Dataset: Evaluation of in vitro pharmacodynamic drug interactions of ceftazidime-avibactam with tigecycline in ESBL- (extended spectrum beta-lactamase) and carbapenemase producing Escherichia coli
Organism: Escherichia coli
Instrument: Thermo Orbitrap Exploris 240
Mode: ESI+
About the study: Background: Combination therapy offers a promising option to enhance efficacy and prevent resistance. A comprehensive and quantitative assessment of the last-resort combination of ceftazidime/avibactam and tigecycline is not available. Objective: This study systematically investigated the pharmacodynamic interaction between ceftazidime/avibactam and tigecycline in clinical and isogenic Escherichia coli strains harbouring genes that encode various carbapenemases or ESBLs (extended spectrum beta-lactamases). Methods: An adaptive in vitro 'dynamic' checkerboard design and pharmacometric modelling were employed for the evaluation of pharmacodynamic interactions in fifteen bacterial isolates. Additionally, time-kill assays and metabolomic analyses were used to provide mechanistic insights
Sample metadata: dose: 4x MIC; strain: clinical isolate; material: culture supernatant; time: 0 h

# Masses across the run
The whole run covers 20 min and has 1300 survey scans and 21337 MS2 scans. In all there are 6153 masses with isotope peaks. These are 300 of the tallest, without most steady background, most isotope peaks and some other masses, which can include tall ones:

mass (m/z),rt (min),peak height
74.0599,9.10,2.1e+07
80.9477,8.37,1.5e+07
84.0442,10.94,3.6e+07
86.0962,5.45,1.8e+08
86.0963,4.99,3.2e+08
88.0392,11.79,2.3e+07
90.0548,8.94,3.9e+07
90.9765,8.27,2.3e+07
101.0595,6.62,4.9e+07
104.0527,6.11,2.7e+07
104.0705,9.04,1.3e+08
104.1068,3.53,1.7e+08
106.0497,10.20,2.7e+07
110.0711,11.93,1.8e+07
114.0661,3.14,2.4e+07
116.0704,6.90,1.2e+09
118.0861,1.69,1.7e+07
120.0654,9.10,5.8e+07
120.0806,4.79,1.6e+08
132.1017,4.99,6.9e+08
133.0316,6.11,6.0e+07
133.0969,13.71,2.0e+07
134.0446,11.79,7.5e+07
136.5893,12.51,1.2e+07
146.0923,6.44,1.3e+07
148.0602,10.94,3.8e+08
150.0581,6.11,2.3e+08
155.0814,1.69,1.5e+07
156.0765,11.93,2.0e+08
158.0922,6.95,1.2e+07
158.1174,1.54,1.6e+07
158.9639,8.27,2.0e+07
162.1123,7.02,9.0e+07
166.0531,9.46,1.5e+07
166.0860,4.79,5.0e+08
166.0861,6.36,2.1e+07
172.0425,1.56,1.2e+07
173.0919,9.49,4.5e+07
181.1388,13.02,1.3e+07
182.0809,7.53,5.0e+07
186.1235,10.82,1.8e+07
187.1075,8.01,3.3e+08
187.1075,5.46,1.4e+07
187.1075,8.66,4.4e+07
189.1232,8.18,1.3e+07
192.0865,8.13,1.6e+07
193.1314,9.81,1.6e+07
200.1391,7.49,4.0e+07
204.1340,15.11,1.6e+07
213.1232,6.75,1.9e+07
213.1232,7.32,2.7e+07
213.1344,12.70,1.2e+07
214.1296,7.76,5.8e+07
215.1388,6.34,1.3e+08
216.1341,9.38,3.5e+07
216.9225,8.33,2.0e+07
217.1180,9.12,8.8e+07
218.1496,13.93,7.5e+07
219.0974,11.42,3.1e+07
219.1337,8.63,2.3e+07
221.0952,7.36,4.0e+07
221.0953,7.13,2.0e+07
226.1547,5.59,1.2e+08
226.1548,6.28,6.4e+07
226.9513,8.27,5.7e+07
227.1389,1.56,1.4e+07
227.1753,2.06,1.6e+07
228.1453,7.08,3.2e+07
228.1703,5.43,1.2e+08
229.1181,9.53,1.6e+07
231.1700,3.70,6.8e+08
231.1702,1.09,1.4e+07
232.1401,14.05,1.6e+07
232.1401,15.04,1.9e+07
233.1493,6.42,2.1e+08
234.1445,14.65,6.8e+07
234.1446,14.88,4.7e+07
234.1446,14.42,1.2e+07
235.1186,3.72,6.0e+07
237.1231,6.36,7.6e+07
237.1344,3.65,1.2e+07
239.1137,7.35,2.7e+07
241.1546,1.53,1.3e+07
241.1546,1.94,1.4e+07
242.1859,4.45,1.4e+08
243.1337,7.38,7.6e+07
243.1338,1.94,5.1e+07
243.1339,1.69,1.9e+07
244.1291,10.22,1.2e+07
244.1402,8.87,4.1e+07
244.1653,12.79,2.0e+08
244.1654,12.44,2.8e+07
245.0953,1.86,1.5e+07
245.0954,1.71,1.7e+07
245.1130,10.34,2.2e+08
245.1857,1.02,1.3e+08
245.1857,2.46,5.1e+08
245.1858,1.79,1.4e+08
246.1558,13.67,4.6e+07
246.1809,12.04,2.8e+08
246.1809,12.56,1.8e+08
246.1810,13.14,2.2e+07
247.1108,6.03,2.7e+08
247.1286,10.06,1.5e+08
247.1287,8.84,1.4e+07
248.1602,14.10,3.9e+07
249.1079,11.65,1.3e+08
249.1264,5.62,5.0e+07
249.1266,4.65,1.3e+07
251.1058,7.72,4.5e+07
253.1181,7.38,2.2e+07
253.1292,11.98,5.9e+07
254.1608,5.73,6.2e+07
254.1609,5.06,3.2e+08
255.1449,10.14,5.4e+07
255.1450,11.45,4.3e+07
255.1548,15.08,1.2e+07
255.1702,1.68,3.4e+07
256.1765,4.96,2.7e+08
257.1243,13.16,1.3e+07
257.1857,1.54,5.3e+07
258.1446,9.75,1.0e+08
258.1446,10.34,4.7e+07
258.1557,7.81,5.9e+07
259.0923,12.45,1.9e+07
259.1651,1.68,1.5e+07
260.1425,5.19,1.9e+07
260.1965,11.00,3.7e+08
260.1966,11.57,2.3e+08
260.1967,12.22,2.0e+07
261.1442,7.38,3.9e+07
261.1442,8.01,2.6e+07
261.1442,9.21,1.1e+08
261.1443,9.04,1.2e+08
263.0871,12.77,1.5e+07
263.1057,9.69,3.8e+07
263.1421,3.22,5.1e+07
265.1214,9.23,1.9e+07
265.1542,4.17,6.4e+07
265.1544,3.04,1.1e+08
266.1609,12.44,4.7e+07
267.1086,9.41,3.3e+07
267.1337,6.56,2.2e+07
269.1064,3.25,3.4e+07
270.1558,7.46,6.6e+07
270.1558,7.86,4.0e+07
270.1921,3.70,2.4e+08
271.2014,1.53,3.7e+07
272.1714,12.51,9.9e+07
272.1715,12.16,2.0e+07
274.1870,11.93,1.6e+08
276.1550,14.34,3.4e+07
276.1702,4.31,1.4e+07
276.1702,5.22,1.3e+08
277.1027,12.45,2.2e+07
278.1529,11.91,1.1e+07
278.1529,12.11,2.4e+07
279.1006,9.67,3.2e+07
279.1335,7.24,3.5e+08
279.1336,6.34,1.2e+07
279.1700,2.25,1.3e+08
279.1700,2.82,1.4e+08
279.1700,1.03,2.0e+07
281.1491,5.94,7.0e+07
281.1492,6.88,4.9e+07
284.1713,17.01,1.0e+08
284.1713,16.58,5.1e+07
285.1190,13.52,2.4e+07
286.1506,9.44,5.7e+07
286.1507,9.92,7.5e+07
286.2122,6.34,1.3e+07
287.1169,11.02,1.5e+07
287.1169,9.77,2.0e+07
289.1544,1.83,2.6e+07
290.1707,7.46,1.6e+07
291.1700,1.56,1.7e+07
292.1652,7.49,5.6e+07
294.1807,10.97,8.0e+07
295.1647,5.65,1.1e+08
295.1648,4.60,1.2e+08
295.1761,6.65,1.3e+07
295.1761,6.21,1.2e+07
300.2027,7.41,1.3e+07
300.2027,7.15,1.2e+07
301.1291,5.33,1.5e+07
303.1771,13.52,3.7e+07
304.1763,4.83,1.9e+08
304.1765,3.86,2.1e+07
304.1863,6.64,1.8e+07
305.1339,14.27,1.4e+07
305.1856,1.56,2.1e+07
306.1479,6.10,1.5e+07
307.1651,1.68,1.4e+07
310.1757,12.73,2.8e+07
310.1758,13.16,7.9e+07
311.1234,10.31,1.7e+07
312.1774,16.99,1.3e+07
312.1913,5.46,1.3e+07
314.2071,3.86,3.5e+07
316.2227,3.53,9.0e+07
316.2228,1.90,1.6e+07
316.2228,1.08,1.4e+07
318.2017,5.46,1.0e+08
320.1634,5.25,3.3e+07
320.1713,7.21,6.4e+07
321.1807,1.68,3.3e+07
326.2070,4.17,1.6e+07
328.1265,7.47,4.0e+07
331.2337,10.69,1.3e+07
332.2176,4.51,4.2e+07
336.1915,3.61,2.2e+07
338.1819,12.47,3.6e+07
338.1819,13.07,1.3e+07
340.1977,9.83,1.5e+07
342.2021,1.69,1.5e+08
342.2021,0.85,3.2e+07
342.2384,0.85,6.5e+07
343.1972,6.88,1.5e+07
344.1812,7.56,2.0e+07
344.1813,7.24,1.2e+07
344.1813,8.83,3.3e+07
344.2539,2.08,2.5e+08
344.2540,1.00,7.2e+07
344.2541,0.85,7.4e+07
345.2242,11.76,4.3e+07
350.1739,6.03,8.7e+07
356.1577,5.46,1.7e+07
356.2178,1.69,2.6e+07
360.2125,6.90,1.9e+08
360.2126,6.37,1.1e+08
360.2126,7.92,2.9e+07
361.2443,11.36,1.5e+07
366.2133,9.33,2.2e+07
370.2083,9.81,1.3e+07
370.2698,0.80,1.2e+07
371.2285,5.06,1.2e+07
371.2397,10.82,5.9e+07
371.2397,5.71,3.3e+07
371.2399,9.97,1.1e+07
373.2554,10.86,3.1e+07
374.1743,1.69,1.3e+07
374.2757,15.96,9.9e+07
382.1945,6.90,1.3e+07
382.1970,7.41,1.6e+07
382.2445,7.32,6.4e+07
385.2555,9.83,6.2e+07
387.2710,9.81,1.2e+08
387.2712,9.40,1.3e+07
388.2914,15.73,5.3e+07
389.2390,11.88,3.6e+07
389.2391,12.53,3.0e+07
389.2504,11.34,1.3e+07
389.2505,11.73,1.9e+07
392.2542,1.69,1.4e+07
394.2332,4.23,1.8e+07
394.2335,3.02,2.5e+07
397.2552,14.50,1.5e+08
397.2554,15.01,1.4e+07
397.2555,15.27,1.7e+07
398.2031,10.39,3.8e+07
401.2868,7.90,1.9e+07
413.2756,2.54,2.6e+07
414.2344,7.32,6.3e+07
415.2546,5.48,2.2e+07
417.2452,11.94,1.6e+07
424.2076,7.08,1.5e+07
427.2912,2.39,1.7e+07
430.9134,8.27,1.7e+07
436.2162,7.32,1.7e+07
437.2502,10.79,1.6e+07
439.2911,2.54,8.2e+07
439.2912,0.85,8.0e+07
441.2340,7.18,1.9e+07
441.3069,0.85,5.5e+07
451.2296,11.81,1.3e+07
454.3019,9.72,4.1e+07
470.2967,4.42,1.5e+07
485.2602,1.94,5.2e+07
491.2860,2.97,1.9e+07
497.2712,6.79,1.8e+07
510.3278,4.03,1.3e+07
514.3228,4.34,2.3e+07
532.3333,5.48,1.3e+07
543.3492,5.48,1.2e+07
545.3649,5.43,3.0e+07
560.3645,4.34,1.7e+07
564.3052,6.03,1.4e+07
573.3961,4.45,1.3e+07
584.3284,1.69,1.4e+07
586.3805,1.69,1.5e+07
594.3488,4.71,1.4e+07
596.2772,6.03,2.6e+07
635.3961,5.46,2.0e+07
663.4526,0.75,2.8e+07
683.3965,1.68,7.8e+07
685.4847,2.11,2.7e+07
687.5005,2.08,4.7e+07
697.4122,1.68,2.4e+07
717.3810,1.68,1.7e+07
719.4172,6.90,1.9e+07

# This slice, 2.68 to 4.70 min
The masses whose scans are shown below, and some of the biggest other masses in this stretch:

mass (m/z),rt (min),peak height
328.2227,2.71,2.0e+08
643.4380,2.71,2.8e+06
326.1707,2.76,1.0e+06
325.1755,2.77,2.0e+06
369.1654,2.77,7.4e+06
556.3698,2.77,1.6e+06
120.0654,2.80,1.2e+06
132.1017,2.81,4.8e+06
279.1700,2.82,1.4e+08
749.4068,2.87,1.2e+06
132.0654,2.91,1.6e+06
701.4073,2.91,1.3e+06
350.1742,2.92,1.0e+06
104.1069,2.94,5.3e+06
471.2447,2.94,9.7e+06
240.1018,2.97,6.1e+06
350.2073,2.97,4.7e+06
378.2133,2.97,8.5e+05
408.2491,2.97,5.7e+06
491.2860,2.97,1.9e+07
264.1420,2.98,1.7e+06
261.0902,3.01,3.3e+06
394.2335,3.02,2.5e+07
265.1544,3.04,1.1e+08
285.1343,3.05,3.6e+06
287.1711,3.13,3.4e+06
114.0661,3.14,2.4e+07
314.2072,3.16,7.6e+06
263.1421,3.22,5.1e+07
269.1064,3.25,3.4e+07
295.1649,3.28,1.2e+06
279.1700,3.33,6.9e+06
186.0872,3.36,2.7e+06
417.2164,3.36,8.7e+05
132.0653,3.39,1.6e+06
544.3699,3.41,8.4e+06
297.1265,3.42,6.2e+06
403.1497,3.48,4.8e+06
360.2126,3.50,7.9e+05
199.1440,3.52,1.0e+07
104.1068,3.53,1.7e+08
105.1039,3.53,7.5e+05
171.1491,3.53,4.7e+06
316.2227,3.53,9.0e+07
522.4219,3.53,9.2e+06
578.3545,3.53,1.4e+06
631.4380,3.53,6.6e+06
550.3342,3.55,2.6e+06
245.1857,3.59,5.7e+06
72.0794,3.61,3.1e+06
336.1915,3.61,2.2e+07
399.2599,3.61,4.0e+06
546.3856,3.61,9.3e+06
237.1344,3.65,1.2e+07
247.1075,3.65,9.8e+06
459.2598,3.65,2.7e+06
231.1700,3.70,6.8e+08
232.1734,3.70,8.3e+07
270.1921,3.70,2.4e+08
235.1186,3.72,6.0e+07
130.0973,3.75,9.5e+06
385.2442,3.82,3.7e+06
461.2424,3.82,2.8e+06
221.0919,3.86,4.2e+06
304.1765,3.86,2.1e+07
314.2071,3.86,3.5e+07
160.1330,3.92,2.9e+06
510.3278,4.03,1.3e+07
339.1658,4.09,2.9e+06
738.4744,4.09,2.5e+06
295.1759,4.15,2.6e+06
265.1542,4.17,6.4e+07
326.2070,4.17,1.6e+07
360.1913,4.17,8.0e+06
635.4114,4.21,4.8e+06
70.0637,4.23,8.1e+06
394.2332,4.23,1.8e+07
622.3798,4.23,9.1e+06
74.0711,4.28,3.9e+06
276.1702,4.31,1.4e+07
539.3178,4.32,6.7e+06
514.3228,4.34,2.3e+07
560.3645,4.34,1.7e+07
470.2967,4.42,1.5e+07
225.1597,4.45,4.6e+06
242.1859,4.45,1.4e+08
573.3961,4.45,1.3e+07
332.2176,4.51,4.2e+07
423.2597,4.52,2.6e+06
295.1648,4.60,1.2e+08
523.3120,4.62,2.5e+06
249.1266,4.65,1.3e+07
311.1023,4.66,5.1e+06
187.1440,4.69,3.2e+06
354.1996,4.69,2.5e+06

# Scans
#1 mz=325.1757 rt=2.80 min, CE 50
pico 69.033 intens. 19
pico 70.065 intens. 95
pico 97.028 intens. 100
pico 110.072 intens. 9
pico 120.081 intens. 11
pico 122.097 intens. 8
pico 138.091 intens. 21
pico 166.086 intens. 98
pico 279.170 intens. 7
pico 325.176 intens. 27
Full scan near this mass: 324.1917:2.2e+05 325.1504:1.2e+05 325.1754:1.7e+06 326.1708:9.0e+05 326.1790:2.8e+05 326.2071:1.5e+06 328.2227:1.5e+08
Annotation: Likely formula C16H24N2O5 ([M+H]+, ion C16H25N2O5+).
Peaks: 69.033 C4H5O+ | 70.065 C4H8N+ | 97.028 C5H5O2+ | 120.081 C8H10N+ | 122.097 C8H12N+ | 138.091 C8H12NO+ loss of C8H13NO4 | 166.086 C9H12NO2+ loss of C7H13NO3 | 279.170 C15H23N2O3+ loss of CH2O2 | 325.176 C16H25N2O5+ precursor

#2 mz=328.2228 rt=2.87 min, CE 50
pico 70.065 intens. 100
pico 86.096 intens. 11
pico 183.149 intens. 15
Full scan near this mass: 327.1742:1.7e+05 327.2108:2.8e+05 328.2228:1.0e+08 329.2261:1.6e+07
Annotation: Likely formula C16H29N3O4 ([M+H]+, ion C16H30N3O4+).
Peaks: 70.065 C4H8N+ | 86.096 C5H12N+ | 183.149 C10H19N2O+ loss of C6H11NO3
Possible structures for C16H29N3O4 [M+H]+ (probability): Ile-Pro-Val, CCC(C)C(N)C(=O)N1CCCC1C(=O)NC(C(=O)O)C(C)C 28% | Leu-Pro-Val, CC(C)CC(N)C(=O)N1CCCC1C(=O)NC(C(=O)O)C(C)C 10% | CCC(C)C(NC(=O)C1CCCN1C(=O)C(N)C(C)C)C(=O)O 3% | none of these 59%

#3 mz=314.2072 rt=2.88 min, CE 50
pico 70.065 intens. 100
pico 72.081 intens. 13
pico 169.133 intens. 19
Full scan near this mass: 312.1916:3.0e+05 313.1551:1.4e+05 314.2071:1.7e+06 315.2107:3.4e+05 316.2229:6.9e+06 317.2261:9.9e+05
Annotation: [M+H]+ of C15H27N3O4; a weak lead is Pro-Val-Val, CC(C)C(NC(=O)C(NC(=O)C1CCCN1)C(C)C)C(=O)O or something close to it.
Peaks: 70.065 C4H8N+ | 72.081 C4H10N+ | 169.133 C9H17N2O+ loss of C6H11NO3

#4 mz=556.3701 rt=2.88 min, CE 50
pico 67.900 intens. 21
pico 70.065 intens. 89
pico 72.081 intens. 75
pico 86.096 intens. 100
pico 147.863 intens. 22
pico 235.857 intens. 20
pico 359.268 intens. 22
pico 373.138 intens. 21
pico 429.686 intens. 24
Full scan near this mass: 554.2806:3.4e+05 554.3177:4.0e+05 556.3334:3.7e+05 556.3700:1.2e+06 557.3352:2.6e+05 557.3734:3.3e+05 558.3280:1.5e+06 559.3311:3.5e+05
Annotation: Ion formula probably C27H50N5O7+. This scan alone may not settle the call.
Peaks: 70.065 C4H8N+ | 72.081 C4H10N+ | 86.096 C5H12N+ | 359.268 C22H35N2O2+ loss of C5H15N3O5

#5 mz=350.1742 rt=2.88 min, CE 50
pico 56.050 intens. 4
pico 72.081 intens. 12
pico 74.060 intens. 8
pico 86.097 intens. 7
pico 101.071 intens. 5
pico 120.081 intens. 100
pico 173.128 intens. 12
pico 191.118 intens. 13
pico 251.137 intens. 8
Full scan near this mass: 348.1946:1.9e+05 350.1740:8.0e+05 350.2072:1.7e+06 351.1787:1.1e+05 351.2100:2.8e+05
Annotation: Ion formula probably C14H28N3O5S+. The call may need more than this one scan. The spectrum may be mixed.
Peaks: 56.050 C3H6N+ | 72.081 C4H10N+ | 74.060 C3H8NO+ | 86.097 C5H12N+ | 101.071 C4H9N2O+ | 120.081 C8H10N+ | 173.128 C8H17N2O2+ loss of C6H11NO3S | 191.118 C11H15N2O+
Possible structures for C14H27N3O5S [M+H]+ (probability): Thr-Val-Met, CSCCC(NC(=O)C(NC(=O)C(N)C(C)O)C(C)C)C(=O)O 28% | none of these 72%

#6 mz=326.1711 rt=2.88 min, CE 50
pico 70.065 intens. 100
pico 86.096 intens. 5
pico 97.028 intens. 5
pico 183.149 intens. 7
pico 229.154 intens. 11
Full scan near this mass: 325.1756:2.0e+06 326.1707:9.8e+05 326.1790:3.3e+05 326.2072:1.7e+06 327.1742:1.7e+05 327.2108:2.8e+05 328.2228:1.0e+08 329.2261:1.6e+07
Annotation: Likely formula C15H23N3O5 ([M+H]+, ion C15H24N3O5+). The spectrum may be mixed.
Peaks: 70.065 C4H8N+ | 86.096 C5H12N+ | 97.028 C5H5O2+ | 183.149 C10H19N2O+ loss of C5H5NO4 | 229.154 C11H21N2O3+ loss of C4H3NO2
Possible structures for C15H23N3O5 [M+H]+ (probability): CC(C)C(NC(=O)C1CCCN1C(=O)C1CCC(=O)N1)C(=O)O (in silico) 10% | none of these 90%

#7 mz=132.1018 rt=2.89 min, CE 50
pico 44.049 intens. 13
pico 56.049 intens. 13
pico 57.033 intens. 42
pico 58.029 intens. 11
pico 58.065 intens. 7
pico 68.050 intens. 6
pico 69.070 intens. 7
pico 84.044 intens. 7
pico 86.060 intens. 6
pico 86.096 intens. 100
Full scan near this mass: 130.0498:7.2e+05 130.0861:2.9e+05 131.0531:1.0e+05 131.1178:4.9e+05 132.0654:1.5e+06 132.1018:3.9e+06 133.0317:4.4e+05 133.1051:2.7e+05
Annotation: Likely Leucine, CC(C)CC(N)C(=O)O or a close isomer (C6H13NO2, [M+H]+).
Peaks: 44.049 C2H6N+ loss of C4H8O2 | 56.049 C3H6N+ loss of C3H8O2 | 57.033 C3H5O+ loss of C3H9NO | 58.029 C2H4NO+ loss of C4H10O | 58.065 C3H8N+ loss of C3H6O2 | 68.050 C4H6N+ | 69.070 C5H9+ loss of CH5NO2 | 84.044 C4H6NO+ | 86.060 C4H8NO+ loss of C2H6O | 86.096 C5H12N+ loss of CH2O2

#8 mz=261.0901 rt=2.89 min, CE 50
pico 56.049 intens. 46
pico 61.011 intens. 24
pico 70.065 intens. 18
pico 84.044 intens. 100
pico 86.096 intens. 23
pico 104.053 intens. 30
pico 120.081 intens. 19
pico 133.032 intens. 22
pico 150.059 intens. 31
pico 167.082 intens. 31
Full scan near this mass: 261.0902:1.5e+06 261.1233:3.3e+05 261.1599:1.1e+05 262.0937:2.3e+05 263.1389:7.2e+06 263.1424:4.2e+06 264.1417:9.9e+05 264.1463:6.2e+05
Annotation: [M+H]+ of C10H16N2O4S; a weak lead is PyroGlu-Met, CSCCC(NC(=O)C1CCC(=O)N1)C(=O)O or something close to it.
Peaks: 56.049 C3H6N+ | 61.011 C2H5S+ | 70.065 C4H8N+ loss of C6H9NO4S | 84.044 C4H6NO+ loss of C6H11NO3S | 86.096 C5H12N+ loss of C5H5NO4S | 104.053 C4H10NS+ loss of C6H7NO4 | 120.081 C8H10N+ loss of C2H7NO4S | 133.032 C5H9O2S+ loss of C5H8N2O2 | 150.059 C5H12NO2S+ loss of C5H5NO2 | 167.082 C8H11N2O2+ loss of C2H6O2S
Possible structures for C10H16N2O4S [M+H]+ (probability): PyroGlu-Met, CSCCC(NC(=O)C1CCC(=O)N1)C(=O)O 24% | none of these 76%

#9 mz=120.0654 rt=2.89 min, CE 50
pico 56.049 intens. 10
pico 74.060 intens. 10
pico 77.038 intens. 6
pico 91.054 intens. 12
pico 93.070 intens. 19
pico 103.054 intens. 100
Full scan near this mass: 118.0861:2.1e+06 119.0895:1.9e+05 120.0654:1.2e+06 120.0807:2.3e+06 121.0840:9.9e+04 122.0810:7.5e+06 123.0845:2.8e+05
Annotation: Composition C4H10NO3+; not identified further. The spectrum may be mixed.

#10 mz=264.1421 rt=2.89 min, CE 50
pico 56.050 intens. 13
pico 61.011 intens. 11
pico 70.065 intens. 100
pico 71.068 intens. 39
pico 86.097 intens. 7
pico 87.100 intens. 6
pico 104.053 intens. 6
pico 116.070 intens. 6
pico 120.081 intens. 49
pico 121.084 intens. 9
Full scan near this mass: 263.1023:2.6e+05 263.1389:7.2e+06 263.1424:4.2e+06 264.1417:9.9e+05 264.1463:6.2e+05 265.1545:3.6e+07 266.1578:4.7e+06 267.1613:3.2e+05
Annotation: [M+H]+ of C14H18N2O3; a weak lead is Prolylyphenylalanine, O=C(O)C(Cc1ccccc1)NC(=O)C1CCCN1 or something close to it. The selected precursor is its M+1 isotope peak.

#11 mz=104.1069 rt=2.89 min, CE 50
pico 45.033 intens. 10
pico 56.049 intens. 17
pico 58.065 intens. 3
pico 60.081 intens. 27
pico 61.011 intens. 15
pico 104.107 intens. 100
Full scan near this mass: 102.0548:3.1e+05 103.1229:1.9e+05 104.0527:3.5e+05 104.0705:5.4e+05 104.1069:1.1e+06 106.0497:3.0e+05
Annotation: Likely Choline, C[N+](C)(C)CCO (C5H14NO, [M]+).
Peaks: 45.033 C2H5O+ loss of C3H9N | 56.049 C3H6N+ | 58.065 C3H8N+ dimethyliminium | 60.081 C3H10N+ protonated trimethylamine | 104.107 C5H14NO+ precursor
Possible structures for C5H14NO [M]+ (probability): Choline, C[N+](C)(C)CCO 89% | none of these 11%

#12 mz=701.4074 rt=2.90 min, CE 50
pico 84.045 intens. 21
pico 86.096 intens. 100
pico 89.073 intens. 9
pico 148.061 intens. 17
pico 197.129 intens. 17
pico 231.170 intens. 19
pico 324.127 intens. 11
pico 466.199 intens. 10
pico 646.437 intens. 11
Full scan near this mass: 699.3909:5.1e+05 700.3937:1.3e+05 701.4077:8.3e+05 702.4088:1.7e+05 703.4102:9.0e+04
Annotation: Ion formula probably C32H57N6O11+.
Peaks: 84.045 C4H6NO+ | 86.096 C5H12N+ | 197.129 C10H17N2O2+ | 231.170 C11H23N2O3+

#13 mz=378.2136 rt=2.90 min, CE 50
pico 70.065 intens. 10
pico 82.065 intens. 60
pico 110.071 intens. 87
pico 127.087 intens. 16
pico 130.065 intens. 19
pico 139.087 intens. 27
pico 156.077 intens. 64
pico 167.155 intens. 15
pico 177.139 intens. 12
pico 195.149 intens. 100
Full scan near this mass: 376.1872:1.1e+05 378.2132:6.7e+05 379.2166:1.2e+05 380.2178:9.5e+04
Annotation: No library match. Formula candidates: C18H28N5O4+, score 0.19. Small ions: 156.077 C6H10N3O2+, 130.065 C9H8N+, 110.071 C5H8N3+, 82.065 C5H8N+, 70.065 C4H8N+. Commonly read as 130.065 (indole methylene), 110.071 (histidine immonium), though other structures fit.

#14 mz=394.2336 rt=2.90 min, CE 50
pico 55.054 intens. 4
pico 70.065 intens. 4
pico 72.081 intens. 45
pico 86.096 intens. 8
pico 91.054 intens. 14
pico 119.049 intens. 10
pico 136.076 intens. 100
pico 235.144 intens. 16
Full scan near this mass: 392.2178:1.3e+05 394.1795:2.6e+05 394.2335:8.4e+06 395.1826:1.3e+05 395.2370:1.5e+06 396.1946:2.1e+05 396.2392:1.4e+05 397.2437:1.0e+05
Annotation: [M+H]+ of C20H31N3O5; a weak lead is Tyr-Val-Leu, CC(C)CC(NC(=O)C(NC(=O)C(N)Cc1ccc(O)cc1)C(C)C)C(=O)O or something close to it.
Peaks: 55.054 C4H7+ | 70.065 C4H8N+ | 72.081 C4H10N+ | 86.096 C5H12N+ | 91.054 C7H7+ | 119.049 C8H7O+ | 136.076 C8H10NO+ | 235.144 C13H19N2O2+ loss of C7H13NO3
Possible structures for C20H31N3O5 [M+H]+ (probability): Tyr-Val-Leu, CC(C)CC(NC(=O)C(NC(=O)C(N)Cc1ccc(O)cc1)C(C)C)C(=O)O 25% | Tyr-Val-Ile, CCC(C)C(NC(=O)C(NC(=O)C(N)Cc1ccc(O)cc1)C(C)C)C(=O)O 7% | none of these 68%

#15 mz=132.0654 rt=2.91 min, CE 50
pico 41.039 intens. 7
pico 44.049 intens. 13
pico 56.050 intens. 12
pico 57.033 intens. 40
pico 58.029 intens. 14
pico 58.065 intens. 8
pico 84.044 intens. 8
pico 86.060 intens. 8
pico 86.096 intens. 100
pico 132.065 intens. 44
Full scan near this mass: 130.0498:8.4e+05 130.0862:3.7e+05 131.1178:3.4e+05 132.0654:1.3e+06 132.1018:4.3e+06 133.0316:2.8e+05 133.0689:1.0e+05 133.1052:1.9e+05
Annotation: Composition C5H10NO3+; not identified further. The spectrum may be mixed.

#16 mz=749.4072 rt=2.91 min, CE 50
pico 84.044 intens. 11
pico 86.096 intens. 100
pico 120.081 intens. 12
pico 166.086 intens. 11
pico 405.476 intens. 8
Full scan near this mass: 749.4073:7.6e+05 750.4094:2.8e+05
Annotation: Likely formula C36H56N6O11 ([M+H]+, ion C36H57N6O11+). This scan alone may not settle the call.
Peaks: 84.044 C4H6NO+ | 86.096 C5H12N+ | 120.081 C8H10N+ | 166.086 C9H12NO2+

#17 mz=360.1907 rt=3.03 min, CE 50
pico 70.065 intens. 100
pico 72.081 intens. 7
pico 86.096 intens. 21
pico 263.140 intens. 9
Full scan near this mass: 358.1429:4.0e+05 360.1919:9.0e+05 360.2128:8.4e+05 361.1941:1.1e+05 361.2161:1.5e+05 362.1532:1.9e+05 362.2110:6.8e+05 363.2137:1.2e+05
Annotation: Likely Pro-Pro-Phe, O=C(O)C(Cc1ccccc1)NC(=O)C1CCCN1C(=O)C1CCCN1 or a close isomer (C19H25N3O4, [M+H]+).
Peaks: 70.065 C4H8N+ | 72.081 C4H10N+ | 86.096 C5H12N+

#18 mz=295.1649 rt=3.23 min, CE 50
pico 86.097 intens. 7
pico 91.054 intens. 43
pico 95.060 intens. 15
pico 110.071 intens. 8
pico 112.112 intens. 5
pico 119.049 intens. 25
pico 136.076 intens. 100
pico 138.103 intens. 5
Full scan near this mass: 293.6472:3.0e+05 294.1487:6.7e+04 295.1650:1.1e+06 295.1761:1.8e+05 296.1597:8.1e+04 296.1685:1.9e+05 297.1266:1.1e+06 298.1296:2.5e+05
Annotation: [M+H]+ of C15H22N2O4; a weak lead is H-Tyr-Ile-OH, CCC(C)C(NC(=O)C(N)Cc1ccc(O)cc1)C(=O)O or something close to it. Class: Carboxylic acids and derivatives.
Peaks: 86.097 C5H12N+ | 91.054 C7H7+ | 95.060 C5H7N2+ | 112.112 C7H14N+ loss of C8H9NO4 | 119.049 C8H7O+ loss of C7H16N2O3 | 136.076 C8H10NO+ loss of C7H13NO3
Possible structures for C15H22N2O4 [M+H]+ (probability): H-Tyr-Ile-OH, CCC(C)C(NC(=O)C(N)Cc1ccc(O)cc1)C(=O)O 26% | H-Tyr-Leu-OH, CC(C)CC(NC(=O)C(N)Cc1ccc(O)cc1)C(=O)O 7% | none of these 67%

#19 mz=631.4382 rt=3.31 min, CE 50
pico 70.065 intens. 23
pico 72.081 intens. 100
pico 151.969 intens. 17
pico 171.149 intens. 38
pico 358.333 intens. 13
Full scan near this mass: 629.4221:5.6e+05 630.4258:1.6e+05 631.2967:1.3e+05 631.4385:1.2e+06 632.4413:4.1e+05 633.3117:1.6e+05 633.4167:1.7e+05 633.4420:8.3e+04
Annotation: Ion formula probably C30H59N6O8+. This scan alone may not settle the call.
Peaks: 70.065 C4H8N+ | 72.081 C4H10N+ | 171.149 C9H19N2O+

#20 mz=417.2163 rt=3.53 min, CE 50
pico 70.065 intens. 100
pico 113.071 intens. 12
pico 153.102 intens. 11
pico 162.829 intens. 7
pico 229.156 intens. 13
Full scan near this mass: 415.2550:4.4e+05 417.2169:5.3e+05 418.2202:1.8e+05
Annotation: Likely formula C18H32N4O5S ([M+H]+, ion C18H33N4O5S+). This scan alone may not settle the call.
Peaks: 70.065 C4H8N+ | 113.071 C5H9N2O+ | 153.102 C8H13N2O+

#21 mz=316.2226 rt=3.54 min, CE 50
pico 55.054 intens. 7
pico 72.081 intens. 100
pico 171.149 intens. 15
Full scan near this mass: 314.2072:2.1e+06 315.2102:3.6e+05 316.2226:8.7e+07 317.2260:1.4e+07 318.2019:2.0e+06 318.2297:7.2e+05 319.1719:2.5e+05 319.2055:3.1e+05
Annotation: Likely CC(C)C(N)C(=O)NC(C(=O)NC(C(=O)O)C(C)C)C(C)C or a close isomer (C15H29N3O4, [M+H]+).
Peaks: 55.054 C4H7+ | 72.081 C4H10N+ | 171.149 C9H19N2O+ loss of C6H11NO3

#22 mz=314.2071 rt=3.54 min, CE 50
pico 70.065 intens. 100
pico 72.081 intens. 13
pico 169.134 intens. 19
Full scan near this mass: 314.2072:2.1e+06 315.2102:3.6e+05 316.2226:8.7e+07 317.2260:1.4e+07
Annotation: [M+H]+ of C15H27N3O4; a weak lead is Pro-Val-Val, CC(C)C(NC(=O)C(NC(=O)C1CCCN1)C(C)C)C(=O)O or something close to it.
Peaks: 70.065 C4H8N+ | 72.081 C4H10N+ | 169.134 C9H17N2O+ loss of C6H11NO3

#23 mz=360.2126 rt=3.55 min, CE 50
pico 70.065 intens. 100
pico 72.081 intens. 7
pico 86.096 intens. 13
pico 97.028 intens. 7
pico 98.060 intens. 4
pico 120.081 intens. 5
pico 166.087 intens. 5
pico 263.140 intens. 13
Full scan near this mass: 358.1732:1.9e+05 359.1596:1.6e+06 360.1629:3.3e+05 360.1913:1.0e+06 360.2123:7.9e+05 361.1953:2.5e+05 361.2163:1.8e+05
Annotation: Likely formula C16H29N3O6 ([M+H]+, ion C16H30N3O6+). The spectrum may be mixed.
Peaks: 70.065 C4H8N+ | 72.081 C4H10N+ | 86.096 C5H12N+ | 97.028 C5H5O2+ | 98.060 C5H8NO+ | 120.081 C8H10N+ | 166.087 C9H12NO2+ loss of C7H18N2O4

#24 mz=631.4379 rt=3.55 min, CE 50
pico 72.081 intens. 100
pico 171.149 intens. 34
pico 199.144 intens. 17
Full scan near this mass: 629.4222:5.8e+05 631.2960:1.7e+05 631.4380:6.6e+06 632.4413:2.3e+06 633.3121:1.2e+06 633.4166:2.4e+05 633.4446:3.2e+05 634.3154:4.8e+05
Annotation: Elutes with scan 21, and together they fit one molecule, C15H29N3O4, as [M+H]+ there and [2M+H]+ here. The ion is then C30H59N6O8+.
Peaks: 72.081 C4H10N+ | 171.149 C9H19N2O+ | 199.144 C10H19N2O2+

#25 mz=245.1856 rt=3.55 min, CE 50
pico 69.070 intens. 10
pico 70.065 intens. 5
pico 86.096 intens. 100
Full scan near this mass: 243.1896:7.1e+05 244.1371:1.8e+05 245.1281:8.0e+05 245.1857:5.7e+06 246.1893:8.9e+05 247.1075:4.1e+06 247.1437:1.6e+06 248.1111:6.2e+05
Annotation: [M+H]+ of C12H24N2O3; a weak lead is H-Leu-Ile-OH, CCC(C)C(NC(=O)C(N)CC(C)C)C(=O)O or something close to it.
Peaks: 69.070 C5H9+ loss of C7H16N2O3 | 70.065 C4H8N+ loss of C8H17NO3 | 86.096 C5H12N+ loss of C7H13NO3

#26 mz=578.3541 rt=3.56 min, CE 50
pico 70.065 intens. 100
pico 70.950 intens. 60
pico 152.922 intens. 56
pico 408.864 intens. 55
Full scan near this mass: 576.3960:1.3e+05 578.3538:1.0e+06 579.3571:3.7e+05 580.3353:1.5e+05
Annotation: Ion formula probably C29H48N5O7+. This scan alone may not settle the call. Much of the strong signal is not assigned to this ion.

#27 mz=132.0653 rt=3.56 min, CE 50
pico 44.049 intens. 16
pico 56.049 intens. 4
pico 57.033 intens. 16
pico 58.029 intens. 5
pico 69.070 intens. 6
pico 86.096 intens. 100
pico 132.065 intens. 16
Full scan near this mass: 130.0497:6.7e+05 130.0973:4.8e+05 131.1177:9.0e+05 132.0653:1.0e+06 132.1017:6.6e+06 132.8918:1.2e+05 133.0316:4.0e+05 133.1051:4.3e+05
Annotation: Composition C5H10NO3+; not identified further. Much of the strong signal is not assigned to this ion. The spectrum may be mixed.

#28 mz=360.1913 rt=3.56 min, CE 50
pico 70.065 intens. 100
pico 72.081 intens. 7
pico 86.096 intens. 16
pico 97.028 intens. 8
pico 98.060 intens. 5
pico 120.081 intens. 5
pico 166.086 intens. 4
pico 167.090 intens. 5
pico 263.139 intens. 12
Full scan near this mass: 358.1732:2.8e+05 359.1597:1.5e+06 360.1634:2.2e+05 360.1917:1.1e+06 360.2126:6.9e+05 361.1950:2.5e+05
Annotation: Likely Pro-Pro-Phe, O=C(O)C(Cc1ccccc1)NC(=O)C1CCCN1C(=O)C1CCCN1 or a close isomer (C19H25N3O4, [M+H]+).
Peaks: 70.065 C4H8N+ | 72.081 C4H10N+ | 86.096 C5H12N+ | 97.028 C5H5O2+ | 98.060 C5H8NO+ | 120.081 C8H10N+ | 166.086 C9H12NO2+ loss of C10H14N2O2 | 263.139 C14H19N2O3+ loss of C5H7NO

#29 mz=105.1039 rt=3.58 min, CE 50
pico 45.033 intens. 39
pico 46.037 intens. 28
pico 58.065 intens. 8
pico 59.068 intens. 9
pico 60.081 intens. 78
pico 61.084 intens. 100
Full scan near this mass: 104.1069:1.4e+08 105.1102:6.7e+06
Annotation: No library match. No formula scored well. Small ions: 60.081 C3H10N+, 58.065 C3H8N+, 45.033 C2H5O+. The spectrum may be mixed.

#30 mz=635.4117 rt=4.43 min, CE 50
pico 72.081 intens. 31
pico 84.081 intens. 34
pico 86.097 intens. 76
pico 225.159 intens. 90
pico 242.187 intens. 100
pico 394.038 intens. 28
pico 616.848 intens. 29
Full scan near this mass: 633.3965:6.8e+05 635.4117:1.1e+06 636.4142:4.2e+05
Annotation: Ion formula probably C32H55N6O7+.
Peaks: 72.081 C4H10N+ | 84.081 C5H10N+ | 86.097 C5H12N+ | 225.159 C12H21N2O2+ | 242.187 C12H24N3O2+

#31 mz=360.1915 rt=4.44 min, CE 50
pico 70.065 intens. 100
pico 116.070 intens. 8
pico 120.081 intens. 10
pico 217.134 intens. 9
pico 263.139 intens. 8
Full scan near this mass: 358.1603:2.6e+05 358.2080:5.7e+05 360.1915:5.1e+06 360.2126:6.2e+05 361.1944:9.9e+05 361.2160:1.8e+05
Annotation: Likely Pro-Pro-Phe, O=C(O)C(Cc1ccccc1)NC(=O)C1CCCN1C(=O)C1CCCN1 or a close isomer (C19H25N3O4, [M+H]+).
Peaks: 70.065 C4H8N+ | 116.070 C5H10NO2+ | 120.081 C8H10N+ | 217.134 C13H17N2O+ loss of C6H9NO3 | 263.139 C14H19N2O3+ loss of C5H7NO

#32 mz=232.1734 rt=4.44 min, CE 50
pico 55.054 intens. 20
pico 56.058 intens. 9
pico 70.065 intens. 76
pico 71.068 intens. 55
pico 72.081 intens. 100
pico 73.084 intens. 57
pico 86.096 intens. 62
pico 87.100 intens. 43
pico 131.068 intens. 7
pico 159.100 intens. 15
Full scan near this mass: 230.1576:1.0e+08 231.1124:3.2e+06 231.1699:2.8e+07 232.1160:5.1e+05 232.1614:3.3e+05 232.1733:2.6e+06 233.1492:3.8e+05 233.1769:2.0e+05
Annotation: [M+H]+ of C11H22N2O3; a weak lead is ValylIsoleucine, CCC(C)C(NC(=O)C(N)C(C)C)C(=O)O or something close to it. The selected precursor is its M+1 isotope peak.

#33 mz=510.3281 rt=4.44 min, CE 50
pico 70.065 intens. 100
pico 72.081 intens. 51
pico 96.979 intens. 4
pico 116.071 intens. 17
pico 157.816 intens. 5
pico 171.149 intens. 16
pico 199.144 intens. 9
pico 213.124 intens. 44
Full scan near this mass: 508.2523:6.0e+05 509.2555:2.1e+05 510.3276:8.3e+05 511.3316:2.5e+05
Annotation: [M+H]+ of C25H43N5O6; a weak lead is CC(C)C(N)C(=O)NC(C(=O)NC(C(=O)N1CCCC1C(=O)N1CCCC1C(=O)O)C(C)C)C(C)C or something close to it.
Peaks: 70.065 C4H8N+ | 72.081 C4H10N+ | 116.071 C5H10NO2+ | 171.149 C9H19N2O+ | 199.144 C10H19N2O2+ | 213.124 C10H17N2O3+
Possible structures for C25H43N5O6 [M+H]+ (probability): CC(C)C(N)C(=O)NC(C(=O)NC(C(=O)N1CCCC1C(=O)N1CCCC1C(=O)O)C(C)C)C(C)C 47% | none of these 53%

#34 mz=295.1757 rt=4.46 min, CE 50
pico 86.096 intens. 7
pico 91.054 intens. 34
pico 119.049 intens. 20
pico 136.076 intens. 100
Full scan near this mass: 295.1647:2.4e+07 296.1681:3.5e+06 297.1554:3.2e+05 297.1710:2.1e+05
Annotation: Ion formula probably C14H23N4O3+. The spectrum may be mixed.
Peaks: 86.096 C5H12N+ | 91.054 C7H7+ | 119.049 C8H7O+ loss of C6H16N4O2 | 136.076 C8H10NO+ loss of C6H13N3O2

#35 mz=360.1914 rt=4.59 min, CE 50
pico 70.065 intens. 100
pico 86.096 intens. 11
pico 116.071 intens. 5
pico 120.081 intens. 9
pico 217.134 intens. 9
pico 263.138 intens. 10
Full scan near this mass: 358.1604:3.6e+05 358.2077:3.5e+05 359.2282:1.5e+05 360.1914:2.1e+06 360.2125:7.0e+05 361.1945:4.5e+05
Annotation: Likely Pro-Pro-Phe, O=C(O)C(Cc1ccccc1)NC(=O)C1CCCN1C(=O)C1CCCN1 or a close isomer (C19H25N3O4, [M+H]+).
Peaks: 70.065 C4H8N+ | 86.096 C5H12N+ | 116.071 C5H10NO2+ | 120.081 C8H10N+ | 217.134 C13H17N2O+ loss of C6H9NO3 | 263.138 C14H19N2O3+ loss of C5H7NO

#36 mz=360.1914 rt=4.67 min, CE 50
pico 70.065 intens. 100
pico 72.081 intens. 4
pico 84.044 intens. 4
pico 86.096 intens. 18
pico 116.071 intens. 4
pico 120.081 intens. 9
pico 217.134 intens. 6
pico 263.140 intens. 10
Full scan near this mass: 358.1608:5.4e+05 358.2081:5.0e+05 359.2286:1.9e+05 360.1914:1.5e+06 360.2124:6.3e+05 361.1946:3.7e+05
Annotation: Likely Pro-Pro-Phe, O=C(O)C(Cc1ccccc1)NC(=O)C1CCCN1C(=O)C1CCCN1 or a close isomer (C19H25N3O4, [M+H]+).
Peaks: 70.065 C4H8N+ | 72.081 C4H10N+ | 84.044 C4H6NO+ | 86.096 C5H12N+ | 116.071 C5H10NO2+ | 120.081 C8H10N+ | 217.134 C13H17N2O+ loss of C6H9NO3 | 263.140 C14H19N2O3+ loss of C5H7NO

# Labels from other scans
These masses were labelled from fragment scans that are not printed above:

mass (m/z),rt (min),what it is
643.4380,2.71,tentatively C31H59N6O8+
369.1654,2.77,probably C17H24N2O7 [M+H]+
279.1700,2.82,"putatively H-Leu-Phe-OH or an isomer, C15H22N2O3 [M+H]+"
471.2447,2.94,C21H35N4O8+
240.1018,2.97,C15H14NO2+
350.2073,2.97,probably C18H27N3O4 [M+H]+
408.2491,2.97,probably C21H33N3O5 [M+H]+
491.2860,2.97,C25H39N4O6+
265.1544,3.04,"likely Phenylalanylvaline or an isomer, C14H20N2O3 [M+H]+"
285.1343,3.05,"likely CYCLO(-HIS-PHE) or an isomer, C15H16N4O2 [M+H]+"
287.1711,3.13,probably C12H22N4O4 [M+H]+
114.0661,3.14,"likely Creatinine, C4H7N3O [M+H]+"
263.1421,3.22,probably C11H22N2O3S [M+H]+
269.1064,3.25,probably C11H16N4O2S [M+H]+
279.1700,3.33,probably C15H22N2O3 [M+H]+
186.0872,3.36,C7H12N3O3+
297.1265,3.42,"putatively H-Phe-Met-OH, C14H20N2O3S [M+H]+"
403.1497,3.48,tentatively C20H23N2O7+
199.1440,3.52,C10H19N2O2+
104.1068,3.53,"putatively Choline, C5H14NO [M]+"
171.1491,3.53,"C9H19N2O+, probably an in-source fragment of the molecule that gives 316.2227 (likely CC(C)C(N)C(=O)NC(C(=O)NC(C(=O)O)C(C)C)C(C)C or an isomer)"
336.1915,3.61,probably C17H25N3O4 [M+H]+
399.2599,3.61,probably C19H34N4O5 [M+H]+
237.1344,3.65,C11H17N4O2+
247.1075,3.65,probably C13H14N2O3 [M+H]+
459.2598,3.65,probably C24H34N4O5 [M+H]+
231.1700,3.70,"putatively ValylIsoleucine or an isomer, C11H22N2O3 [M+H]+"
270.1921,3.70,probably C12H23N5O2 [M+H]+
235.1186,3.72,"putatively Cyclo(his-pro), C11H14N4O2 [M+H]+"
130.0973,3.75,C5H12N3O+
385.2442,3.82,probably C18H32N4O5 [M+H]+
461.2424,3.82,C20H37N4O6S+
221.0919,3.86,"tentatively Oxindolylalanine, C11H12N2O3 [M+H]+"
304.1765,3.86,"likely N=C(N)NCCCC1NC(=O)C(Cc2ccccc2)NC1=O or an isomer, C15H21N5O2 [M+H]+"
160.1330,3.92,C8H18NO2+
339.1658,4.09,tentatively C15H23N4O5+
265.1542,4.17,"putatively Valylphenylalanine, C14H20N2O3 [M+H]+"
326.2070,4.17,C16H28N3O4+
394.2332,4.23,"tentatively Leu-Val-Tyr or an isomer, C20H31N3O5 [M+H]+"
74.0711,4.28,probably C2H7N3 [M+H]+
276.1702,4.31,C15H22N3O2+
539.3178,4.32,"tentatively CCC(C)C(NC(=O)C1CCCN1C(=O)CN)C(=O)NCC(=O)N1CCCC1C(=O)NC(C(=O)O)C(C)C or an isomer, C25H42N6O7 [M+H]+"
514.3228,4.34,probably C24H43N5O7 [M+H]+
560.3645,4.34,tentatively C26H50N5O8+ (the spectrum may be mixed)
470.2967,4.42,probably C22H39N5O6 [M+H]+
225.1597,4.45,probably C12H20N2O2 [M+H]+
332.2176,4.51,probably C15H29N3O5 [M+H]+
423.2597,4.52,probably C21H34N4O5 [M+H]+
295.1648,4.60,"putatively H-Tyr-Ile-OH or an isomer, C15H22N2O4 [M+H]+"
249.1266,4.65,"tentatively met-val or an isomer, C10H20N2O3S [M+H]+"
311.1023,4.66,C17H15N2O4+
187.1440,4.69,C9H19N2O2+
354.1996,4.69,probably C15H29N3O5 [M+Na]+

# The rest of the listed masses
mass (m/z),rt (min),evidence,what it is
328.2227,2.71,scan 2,probably C16H29N3O4 [M+H]+
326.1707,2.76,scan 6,probably C15H23N3O5 [M+H]+ (the spectrum may be mixed)
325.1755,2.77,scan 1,probably C16H24N2O5 [M+H]+
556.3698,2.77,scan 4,tentatively C27H50N5O7+
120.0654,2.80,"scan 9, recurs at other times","probably C4H10NO3+ (the spectrum may be mixed) (perhaps background, or a peak's tail)"
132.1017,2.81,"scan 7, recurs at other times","likely Leucine or an isomer, C6H13NO2 [M+H]+ (perhaps background, or a peak's tail)"
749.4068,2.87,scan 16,probably C36H56N6O11 [M+H]+
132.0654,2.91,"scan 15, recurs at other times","probably C5H10NO3+ (the spectrum may be mixed) (perhaps background, or a peak's tail)"
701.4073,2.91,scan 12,tentatively C32H57N6O11+
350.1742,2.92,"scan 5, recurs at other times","tentatively C14H28N3O5S+ (the spectrum may be mixed) (perhaps background, or a peak's tail)"
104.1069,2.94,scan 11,"likely Choline, C5H14NO [M]+"
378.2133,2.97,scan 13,unknown
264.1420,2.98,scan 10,perhaps an isotope peak of C14H19N2O3+
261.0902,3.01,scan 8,"tentatively PyroGlu-Met or an isomer, C10H16N2O4S [M+H]+"
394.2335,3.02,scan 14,"tentatively Tyr-Val-Leu or an isomer, C20H31N3O5 [M+H]+"
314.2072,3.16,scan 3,"tentatively Pro-Val-Val or an isomer, C15H27N3O4 [M+H]+"
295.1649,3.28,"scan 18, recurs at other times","tentatively H-Tyr-Ile-OH or an isomer, C15H22N2O4 [M+H]+ (perhaps background, or a peak's tail)"
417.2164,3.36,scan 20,probably C18H32N4O5S [M+H]+
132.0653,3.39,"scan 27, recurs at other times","probably C5H10NO3+ (the spectrum may be mixed) (perhaps background, or a peak's tail)"
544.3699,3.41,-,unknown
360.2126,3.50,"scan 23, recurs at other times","probably C16H29N3O6 [M+H]+ (the spectrum may be mixed) (perhaps background, or a peak's tail)"
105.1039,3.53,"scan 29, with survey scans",probably an isotope peak of 104.1068
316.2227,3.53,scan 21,"likely CC(C)C(N)C(=O)NC(C(=O)NC(C(=O)O)C(C)C)C(C)C or an isomer, C15H29N3O4 [M+H]+"
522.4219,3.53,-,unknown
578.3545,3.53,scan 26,tentatively C29H48N5O7+ (the spectrum may be mixed)
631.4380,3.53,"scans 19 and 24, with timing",probably [2M+H]+ of the molecule that gives 316.2227 (likely CC(C)C(N)C(=O)NC(C(=O)NC(C(=O)O)C(C)C)C(C)C or an isomer)
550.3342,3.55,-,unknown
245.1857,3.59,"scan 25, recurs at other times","tentatively H-Leu-Ile-OH or an isomer, C12H24N2O3 [M+H]+ (perhaps background, or a peak's tail)"
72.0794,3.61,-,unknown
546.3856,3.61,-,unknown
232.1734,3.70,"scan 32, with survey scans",probably an isotope peak of 231.1700
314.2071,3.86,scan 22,"tentatively Pro-Val-Val or an isomer, C15H27N3O4 [M+H]+"
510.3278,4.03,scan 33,"tentatively CC(C)C(N)C(=O)NC(C(=O)NC(C(=O)N1CCCC1C(=O)N1CCCC1C(=O)O)C(C)C)C(C)C or an isomer, C25H43N5O6 [M+H]+"
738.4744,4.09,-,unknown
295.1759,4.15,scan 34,tentatively C14H23N4O3+ (the spectrum may be mixed)
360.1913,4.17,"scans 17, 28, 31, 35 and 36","likely Pro-Pro-Phe or an isomer, C19H25N3O4 [M+H]+"
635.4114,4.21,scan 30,tentatively C32H55N6O7+
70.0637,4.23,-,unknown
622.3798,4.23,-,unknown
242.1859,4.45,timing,probably [M+NH4]+ of the molecule that gives 225.1597 (C12H20N2O2)
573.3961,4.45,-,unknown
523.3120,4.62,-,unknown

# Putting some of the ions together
- At 3.53 min, 3 masses probably come from one molecule, likely CC(C)C(N)C(=O)NC(C(=O)NC(C(=O)O)C(C)C)C(C)C or an isomer (C15H29N3O4): 316.2227 [M+H]+, 631.4380 [2M+H]+ and 171.1491 fragment.
- At 4.45 min, 2 masses probably come from one molecule, C12H20N2O2: 225.1597 [M+H]+ and 242.1859 [M+NH4]+.